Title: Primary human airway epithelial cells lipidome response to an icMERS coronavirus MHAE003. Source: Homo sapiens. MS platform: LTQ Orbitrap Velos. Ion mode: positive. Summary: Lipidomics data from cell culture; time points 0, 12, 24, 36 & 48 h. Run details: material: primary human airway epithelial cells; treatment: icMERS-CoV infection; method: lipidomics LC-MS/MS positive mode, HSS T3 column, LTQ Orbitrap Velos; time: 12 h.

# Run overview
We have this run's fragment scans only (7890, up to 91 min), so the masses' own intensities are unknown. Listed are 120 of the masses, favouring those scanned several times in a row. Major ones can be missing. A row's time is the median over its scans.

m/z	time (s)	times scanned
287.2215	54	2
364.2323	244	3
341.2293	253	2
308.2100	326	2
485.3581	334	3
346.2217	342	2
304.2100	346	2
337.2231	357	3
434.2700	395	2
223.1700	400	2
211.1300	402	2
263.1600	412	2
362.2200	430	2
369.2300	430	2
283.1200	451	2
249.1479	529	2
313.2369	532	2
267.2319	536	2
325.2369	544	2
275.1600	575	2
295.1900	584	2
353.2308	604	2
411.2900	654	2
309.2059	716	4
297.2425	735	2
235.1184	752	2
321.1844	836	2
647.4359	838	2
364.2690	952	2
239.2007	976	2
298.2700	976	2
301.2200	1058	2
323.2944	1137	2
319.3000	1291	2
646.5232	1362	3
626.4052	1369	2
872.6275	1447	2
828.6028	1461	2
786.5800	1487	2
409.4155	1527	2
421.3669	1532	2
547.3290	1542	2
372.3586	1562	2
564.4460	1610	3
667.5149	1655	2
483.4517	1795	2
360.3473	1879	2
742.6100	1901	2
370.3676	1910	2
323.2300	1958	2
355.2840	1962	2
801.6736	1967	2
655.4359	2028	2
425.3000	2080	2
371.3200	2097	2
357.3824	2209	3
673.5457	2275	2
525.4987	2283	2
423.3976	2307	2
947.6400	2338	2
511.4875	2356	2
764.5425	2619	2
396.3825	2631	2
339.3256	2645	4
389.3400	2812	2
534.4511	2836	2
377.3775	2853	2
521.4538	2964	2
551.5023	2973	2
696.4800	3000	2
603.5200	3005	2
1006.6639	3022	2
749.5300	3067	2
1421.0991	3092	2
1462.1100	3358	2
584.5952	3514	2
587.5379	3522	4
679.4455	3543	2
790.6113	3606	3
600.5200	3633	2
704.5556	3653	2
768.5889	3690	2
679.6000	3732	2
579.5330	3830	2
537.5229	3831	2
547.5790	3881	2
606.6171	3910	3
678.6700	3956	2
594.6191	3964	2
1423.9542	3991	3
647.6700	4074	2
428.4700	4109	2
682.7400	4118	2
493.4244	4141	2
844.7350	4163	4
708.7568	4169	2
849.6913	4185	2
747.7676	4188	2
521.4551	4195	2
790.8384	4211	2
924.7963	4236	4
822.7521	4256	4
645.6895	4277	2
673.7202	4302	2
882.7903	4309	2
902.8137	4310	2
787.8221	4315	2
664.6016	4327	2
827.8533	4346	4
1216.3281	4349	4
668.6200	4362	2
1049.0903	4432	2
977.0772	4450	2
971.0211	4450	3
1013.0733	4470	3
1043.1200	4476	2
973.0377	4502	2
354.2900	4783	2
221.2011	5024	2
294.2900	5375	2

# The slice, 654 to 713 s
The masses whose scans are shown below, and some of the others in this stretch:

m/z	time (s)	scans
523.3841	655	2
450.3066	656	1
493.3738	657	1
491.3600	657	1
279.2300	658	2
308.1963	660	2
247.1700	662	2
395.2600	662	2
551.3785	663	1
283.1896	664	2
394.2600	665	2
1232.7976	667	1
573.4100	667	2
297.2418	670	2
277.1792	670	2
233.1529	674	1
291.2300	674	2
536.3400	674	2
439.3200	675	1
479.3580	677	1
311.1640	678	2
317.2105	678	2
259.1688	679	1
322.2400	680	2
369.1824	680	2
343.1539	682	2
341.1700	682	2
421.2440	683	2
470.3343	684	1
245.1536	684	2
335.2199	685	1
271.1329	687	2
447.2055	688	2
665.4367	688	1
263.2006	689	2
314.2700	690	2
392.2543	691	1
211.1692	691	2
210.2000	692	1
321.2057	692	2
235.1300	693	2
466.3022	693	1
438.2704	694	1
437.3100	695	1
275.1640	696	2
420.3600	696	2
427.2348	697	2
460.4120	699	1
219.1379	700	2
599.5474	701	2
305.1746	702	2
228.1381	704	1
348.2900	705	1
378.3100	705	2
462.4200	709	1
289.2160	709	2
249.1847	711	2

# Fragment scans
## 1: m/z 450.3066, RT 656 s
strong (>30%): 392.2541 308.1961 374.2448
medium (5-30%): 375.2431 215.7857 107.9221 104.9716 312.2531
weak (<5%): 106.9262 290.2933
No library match. Formula: undetermined.

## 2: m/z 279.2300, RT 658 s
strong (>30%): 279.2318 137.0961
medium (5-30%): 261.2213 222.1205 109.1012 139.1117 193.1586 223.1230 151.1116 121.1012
Ion formula C18H31O2+; adduct and structure open.
Peak formulas, by exact mass: 109.1012 C8H13+ loss of C10H18O2; 121.1012 C9H13+ loss of C9H18O2; 137.0961 C9H13O+ loss of C9H18O; 139.1117 C9H15O+ loss of C9H16O; 151.1116 C10H15O+ loss of C8H16O; 193.1586 C13H21O+ loss of C5H10O; 261.2213 C18H29O+ loss of H2O; 279.2318 C18H31O2+ (precursor)

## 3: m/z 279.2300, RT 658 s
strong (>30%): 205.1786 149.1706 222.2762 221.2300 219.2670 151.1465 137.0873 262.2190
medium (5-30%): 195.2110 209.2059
Ion formula C18H31O2+; adduct and structure open. A better scan would help confirm this. Much of the strong signal is not assigned to this ion.

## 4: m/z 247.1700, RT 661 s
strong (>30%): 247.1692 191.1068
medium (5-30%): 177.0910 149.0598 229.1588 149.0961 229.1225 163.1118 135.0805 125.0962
Ion formula C16H23O2+; adduct and structure open.
Peak formulas, by exact mass: 125.0962 C8H13O+ loss of C8H10O; 135.0805 C9H11O+ loss of C7H12O; 149.0598 C9H9O2+ loss of C7H14; 149.0961 C10H13O+ loss of C6H10O; 163.1118 C11H15O+ loss of C5H8O; 177.0910 C11H13O2+ loss of C5H10; 191.1068 C12H15O2+ loss of C4H8; 229.1588 C16H21O+ loss of H2O; 247.1692 C16H23O2+ (precursor)

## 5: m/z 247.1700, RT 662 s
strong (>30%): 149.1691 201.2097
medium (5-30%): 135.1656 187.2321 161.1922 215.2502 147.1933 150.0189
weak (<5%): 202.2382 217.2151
Best ion formula, uncertain: C16H23O2+. A better scan would help confirm this. Much of the strong signal is not assigned to this ion.

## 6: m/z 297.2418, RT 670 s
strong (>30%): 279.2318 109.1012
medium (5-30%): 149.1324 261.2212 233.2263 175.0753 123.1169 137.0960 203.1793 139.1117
Likely formula C18H32O3 ([M+H]+, ion C18H33O3+).
Peak formulas, by exact mass: 109.1012 C8H13+ loss of C10H20O3; 123.1169 C9H15+ loss of C9H18O3; 137.0960 C9H13O+ loss of C9H20O2; 139.1117 C9H15O+ loss of C9H18O2; 149.1324 C11H17+ loss of C7H16O3; 203.1793 C15H23+; 233.2263 C17H29+ loss of CH2O2 + H2O; 261.2212 C18H29O+ loss of 2 H2O; 279.2318 C18H31O2+ loss of H2O

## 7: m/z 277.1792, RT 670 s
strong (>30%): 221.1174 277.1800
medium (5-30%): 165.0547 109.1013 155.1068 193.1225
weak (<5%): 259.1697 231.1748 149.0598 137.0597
Ion formula C17H25O3+; adduct and structure open.
Peak formulas, by exact mass: 109.1013 C8H13+ loss of C9H12O3; 155.1068 C9H15O2+ loss of C8H10O; 165.0547 C9H9O3+ loss of C8H16; 193.1225 C12H17O2+ loss of C5H8O; 221.1174 C13H17O3+ loss of C4H8; 277.1800 C17H25O3+ (precursor)

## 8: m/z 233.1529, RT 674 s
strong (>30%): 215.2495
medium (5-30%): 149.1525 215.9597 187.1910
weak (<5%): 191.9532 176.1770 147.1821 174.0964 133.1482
Ion formula C15H21O2+; adduct and structure open. A better scan would help confirm this. Much of the strong signal is not assigned to this ion.

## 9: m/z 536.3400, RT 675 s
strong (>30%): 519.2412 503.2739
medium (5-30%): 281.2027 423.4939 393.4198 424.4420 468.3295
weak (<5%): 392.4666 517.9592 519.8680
Likely siloxane background ion. A better scan would help confirm this.

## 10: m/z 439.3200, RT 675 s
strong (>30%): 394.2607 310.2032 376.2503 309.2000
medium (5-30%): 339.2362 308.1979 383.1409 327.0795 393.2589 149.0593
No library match. Formula: undetermined.

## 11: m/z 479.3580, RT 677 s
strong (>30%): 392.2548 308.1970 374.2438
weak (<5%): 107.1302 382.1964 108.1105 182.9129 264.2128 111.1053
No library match. Ranked ion formulas (unconfirmed): C26H47N4O4+ 0.24.

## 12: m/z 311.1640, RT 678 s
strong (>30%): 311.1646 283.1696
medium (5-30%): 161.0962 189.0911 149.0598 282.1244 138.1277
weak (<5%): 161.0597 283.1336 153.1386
Ion formula C20H23O3+; adduct and structure open.
Peak formulas, by exact mass: 149.0598 C9H9O2+ loss of C11H14O; 161.0597 C10H9O2+ loss of C10H14O; 161.0962 C11H13O+ loss of C9H10O2; 189.0911 C12H13O2+ loss of C8H10O; 282.1244 C18H18O3+•; 283.1336 C18H19O3+ loss of C2H4; 283.1696 C19H23O2+ loss of CO; 311.1646 C20H23O3+ (precursor)

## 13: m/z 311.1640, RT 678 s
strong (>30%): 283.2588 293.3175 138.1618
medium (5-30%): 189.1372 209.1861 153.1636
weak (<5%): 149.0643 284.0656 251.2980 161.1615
Ion formula C20H23O3+; adduct and structure open. A better scan would help confirm this. Much of the strong signal is not assigned to this ion.

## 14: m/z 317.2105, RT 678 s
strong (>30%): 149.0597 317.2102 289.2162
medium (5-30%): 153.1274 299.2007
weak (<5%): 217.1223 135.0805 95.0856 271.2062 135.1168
Ion formula C20H29O3+; adduct and structure open.
Peak formulas, by exact mass: 149.0597 C9H9O2+ loss of C11H20O; 153.1274 C10H17O+ loss of C10H12O2; 217.1223 C14H17O2+ loss of C6H12O; 289.2162 C19H29O2+ loss of CO; 299.2007 C20H27O2+ loss of H2O; 317.2102 C20H29O3+ (precursor)

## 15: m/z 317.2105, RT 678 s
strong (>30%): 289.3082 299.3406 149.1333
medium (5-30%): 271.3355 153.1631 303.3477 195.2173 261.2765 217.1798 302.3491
Best ion formula, uncertain: C20H29O3+. Much of the strong signal is not assigned to this ion.

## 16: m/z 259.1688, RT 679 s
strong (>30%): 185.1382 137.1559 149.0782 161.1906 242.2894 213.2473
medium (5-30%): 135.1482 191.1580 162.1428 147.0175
Ion formula C17H23O2+; adduct and structure open. A better scan would help confirm this. Much of the strong signal is not assigned to this ion.

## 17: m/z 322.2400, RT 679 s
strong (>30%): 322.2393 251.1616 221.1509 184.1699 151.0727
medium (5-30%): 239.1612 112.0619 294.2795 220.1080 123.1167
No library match. Formula: undetermined.

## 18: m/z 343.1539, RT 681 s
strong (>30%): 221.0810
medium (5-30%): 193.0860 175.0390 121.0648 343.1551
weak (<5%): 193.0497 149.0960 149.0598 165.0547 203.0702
Ion formula C20H23O5+; adduct and structure open.
Peak formulas, by exact mass: 121.0648 C8H9O+; 149.0598 C9H9O2+ loss of C11H14O3; 149.0960 C10H13O+ loss of C10H10O4; 175.0390 C10H7O3+ loss of C10H16O2; 193.0497 C10H9O4+ loss of C10H14O; 193.0860 C11H13O3+ loss of C9H10O2; 221.0810 C12H13O4+ loss of C8H10O; 343.1551 C20H23O5+ (precursor)

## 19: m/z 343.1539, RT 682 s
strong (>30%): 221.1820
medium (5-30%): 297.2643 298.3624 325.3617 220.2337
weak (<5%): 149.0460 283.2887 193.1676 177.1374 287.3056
Ion formula C20H23O5+; adduct and structure open. A better scan would help confirm this. Much of the strong signal is not assigned to this ion.

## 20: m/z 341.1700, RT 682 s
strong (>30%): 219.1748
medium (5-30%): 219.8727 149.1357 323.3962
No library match. Ranked ion formulas (unconfirmed): C16H25N2O6+ 0.11.

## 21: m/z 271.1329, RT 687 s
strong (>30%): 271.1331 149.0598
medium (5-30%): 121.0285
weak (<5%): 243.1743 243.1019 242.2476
Ion formula C17H19O3+; adduct and structure open. Class: Benzene and substituted derivatives.
Peak formulas, by exact mass: 121.0285 C7H5O2+ loss of C10H14O; 149.0598 C9H9O2+ loss of C8H10O; 243.1019 C15H15O3+ loss of C2H4; 271.1331 C17H19O3+ (precursor)

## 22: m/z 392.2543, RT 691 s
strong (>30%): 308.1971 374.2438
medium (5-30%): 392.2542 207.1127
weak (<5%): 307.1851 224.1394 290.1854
Likely formula C21H33N3O4 ([M+H]+, ion C21H34N3O4+).
Possible structures for C21H33N3O4 [M+H]+ (probability): CC(C)(C)C(=O)Nc1cc(NC(=O)C(C)(C)C)c(O)c(NC(=O)C(C)(C)C)c1 (in silico) (0.04); CC(C)CC(=O)Nc1cc(NC(=O)CC(C)C)c(O)c(NC(=O)CC(C)C)c1 (in silico) (0.04); CCCCC(=O)Nc1cc(NC(=O)CCCC)c(O)c(NC(=O)CCCC)c1 (in silico) (0.03); other (0.89)
Peak formulas, by exact mass: 207.1127 C11H15N2O2+ loss of C10H19NO2; 308.1971 C16H26N3O3+ loss of C5H8O; 374.2438 C21H32N3O3+ loss of H2O; 392.2542 C21H34N3O4+ (precursor)

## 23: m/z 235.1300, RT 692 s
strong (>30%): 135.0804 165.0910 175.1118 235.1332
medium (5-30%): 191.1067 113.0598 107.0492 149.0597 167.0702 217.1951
Likely formula C14H18O3 ([M+H]+, ion C14H19O3+).
Peak formulas, by exact mass: 107.0492 C7H7O+ loss of C7H12O2; 113.0598 C6H9O2+ loss of C8H10O; 135.0804 C9H11O+ loss of C5H8O2; 149.0597 C9H9O2+ loss of C5H10O; 165.0910 C10H13O2+ loss of C4H6O; 167.0702 C9H11O3+ loss of C5H8; 175.1118 C12H15O+ loss of C2H4O2; 191.1067 C12H15O2+ loss of C2H4O; 235.1332 C14H19O3+ (precursor)

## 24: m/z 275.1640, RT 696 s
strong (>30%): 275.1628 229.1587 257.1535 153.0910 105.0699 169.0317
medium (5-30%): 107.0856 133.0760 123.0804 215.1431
Ion formula C17H23O3+; adduct and structure open.
Peak formulas, by exact mass: 105.0699 C8H9+ loss of C9H14O3; 107.0856 C8H11+ loss of C9H12O3; 123.0804 C8H11O+ loss of C9H12O2; 153.0910 C9H13O2+ loss of C8H10O; 215.1431 C15H19O+ loss of C2H4O2; 229.1587 C16H21O+ loss of CH2O2; 257.1535 C17H21O2+ loss of H2O; 275.1628 C17H23O3+ (precursor)

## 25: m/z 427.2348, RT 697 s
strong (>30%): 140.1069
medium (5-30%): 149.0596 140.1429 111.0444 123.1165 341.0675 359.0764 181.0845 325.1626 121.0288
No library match. Formula: undetermined. Fragments with one fitting formula: 140.1429 C9H18N+, 123.1165 C9H15+, 111.0444 C6H7O2+.

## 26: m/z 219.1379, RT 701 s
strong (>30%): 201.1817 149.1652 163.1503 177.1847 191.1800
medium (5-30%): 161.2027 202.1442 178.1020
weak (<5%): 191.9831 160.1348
Ion formula C14H19O2+; adduct and structure open. A better scan would help confirm this. Much of the strong signal is not assigned to this ion.

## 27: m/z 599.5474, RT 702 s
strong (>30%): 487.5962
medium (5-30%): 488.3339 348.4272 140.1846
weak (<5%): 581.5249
Ion formula C35H67N8+; adduct and structure open. A better scan would help confirm this. Much of the strong signal is not assigned to this ion.

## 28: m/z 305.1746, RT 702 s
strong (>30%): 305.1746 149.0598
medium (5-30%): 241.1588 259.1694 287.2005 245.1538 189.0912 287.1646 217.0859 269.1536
Ion formula C18H25O4+; adduct and structure open.
Peak formulas, by exact mass: 149.0598 C9H9O2+ loss of C9H16O2; 189.0912 C12H13O2+ loss of C6H12O2; 217.0859 C13H13O3+ loss of C5H12O; 241.1588 C17H21O+ loss of CH2O2 + H2O; 245.1538 C16H21O2+ loss of C2H4O2; 259.1694 C17H23O2+ loss of CH2O2; 269.1536 C18H21O2+ loss of 2 H2O; 287.1646 C18H23O3+ loss of H2O; 305.1746 C18H25O4+ (precursor)

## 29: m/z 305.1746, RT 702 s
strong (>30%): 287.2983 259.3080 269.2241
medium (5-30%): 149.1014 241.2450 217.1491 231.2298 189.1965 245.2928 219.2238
Ion formula C18H25O4+; adduct and structure open. A better scan would help confirm this. Much of the strong signal is not assigned to this ion.

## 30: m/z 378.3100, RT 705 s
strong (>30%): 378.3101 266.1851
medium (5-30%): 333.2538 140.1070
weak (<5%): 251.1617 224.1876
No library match. Formula: undetermined. Mass differences fit C2H7N to 333.2538. Fragments with one fitting formula: 140.1070 C8H14NO+.

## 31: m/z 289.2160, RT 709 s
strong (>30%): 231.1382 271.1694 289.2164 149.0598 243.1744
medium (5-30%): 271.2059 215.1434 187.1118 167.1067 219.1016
Ion formula C19H29O2+; adduct and structure open.
Peak formulas, by exact mass: 149.0598 C9H9O2+ loss of C10H20; 167.1067 C10H15O2+ loss of C9H14; 187.1118 C13H15O+ loss of C6H14O; 215.1434 C15H19O+ loss of C4H10O; 231.1382 C15H19O2+ loss of C4H10; 243.1744 C17H23O+ loss of C2H6O; 271.2059 C19H27O+ loss of H2O; 289.2164 C19H29O2+ (precursor)

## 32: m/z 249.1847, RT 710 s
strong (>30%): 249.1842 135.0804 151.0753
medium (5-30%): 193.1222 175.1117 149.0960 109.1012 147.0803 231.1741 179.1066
Likely formula C16H24O2 ([M+H]+, ion C16H25O2+).
Peak formulas, by exact mass: 109.1012 C8H13+ loss of C8H12O2; 135.0804 C9H11O+ loss of C7H14O; 147.0803 C10H11O+ loss of C6H14O; 149.0960 C10H13O+ loss of C6H12O; 151.0753 C9H11O2+ loss of C7H14; 175.1117 C12H15O+ loss of C4H10O; 179.1066 C11H15O2+ loss of C5H10; 193.1222 C12H17O2+ loss of C4H8; 231.1741 C16H23O+ loss of H2O; 249.1842 C16H25O2+ (precursor)

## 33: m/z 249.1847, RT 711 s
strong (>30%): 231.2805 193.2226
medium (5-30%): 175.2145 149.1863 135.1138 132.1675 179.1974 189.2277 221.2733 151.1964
Ion formula C16H25O2+; adduct and structure open. A better scan would help confirm this. Much of the strong signal is not assigned to this ion.

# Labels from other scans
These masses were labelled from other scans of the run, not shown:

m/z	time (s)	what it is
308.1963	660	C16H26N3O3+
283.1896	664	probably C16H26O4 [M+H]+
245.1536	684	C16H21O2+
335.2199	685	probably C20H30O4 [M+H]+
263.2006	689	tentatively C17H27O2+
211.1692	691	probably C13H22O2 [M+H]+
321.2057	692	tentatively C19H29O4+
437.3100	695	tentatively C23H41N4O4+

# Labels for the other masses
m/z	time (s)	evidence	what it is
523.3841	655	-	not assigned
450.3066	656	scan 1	not assigned
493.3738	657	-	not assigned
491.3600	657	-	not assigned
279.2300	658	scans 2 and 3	C18H31O2+
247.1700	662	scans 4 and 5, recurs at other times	C16H23O2+ (perhaps background, or a peak's tail)
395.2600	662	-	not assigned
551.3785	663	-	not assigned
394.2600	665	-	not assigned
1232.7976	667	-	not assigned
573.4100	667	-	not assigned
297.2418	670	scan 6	probably C18H32O3 [M+H]+
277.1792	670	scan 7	C17H25O3+
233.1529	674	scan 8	probably C15H21O2+ (the spectrum may be mixed)
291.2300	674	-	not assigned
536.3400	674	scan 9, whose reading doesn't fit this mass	not assigned
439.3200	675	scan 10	not assigned
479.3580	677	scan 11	not assigned
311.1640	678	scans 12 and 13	C20H23O3+
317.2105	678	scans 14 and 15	C20H29O3+
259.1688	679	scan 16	probably C17H23O2+ (the spectrum may be mixed)
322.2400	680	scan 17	not assigned
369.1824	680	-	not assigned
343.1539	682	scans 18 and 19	C20H23O5+
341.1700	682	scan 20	not assigned
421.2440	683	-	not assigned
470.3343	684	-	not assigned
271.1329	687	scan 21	C17H19O3+
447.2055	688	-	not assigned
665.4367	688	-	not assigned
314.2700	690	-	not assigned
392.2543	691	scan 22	probably C21H33N3O4 [M+H]+
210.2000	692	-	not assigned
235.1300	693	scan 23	probably C14H18O3 [M+H]+
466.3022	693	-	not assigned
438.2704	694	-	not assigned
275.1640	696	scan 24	C17H23O3+
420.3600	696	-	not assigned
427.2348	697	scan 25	not assigned
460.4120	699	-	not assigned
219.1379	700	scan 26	probably C14H19O2+ (the spectrum may be mixed)
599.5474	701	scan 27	probably C35H67N8+ (the spectrum may be mixed)
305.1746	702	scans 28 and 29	C18H25O4+
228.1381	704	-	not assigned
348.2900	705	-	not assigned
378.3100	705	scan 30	not assigned
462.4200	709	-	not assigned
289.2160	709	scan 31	C19H29O2+
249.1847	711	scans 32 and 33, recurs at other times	probably C16H24O2 [M+H]+ (perhaps background, or a peak's tail)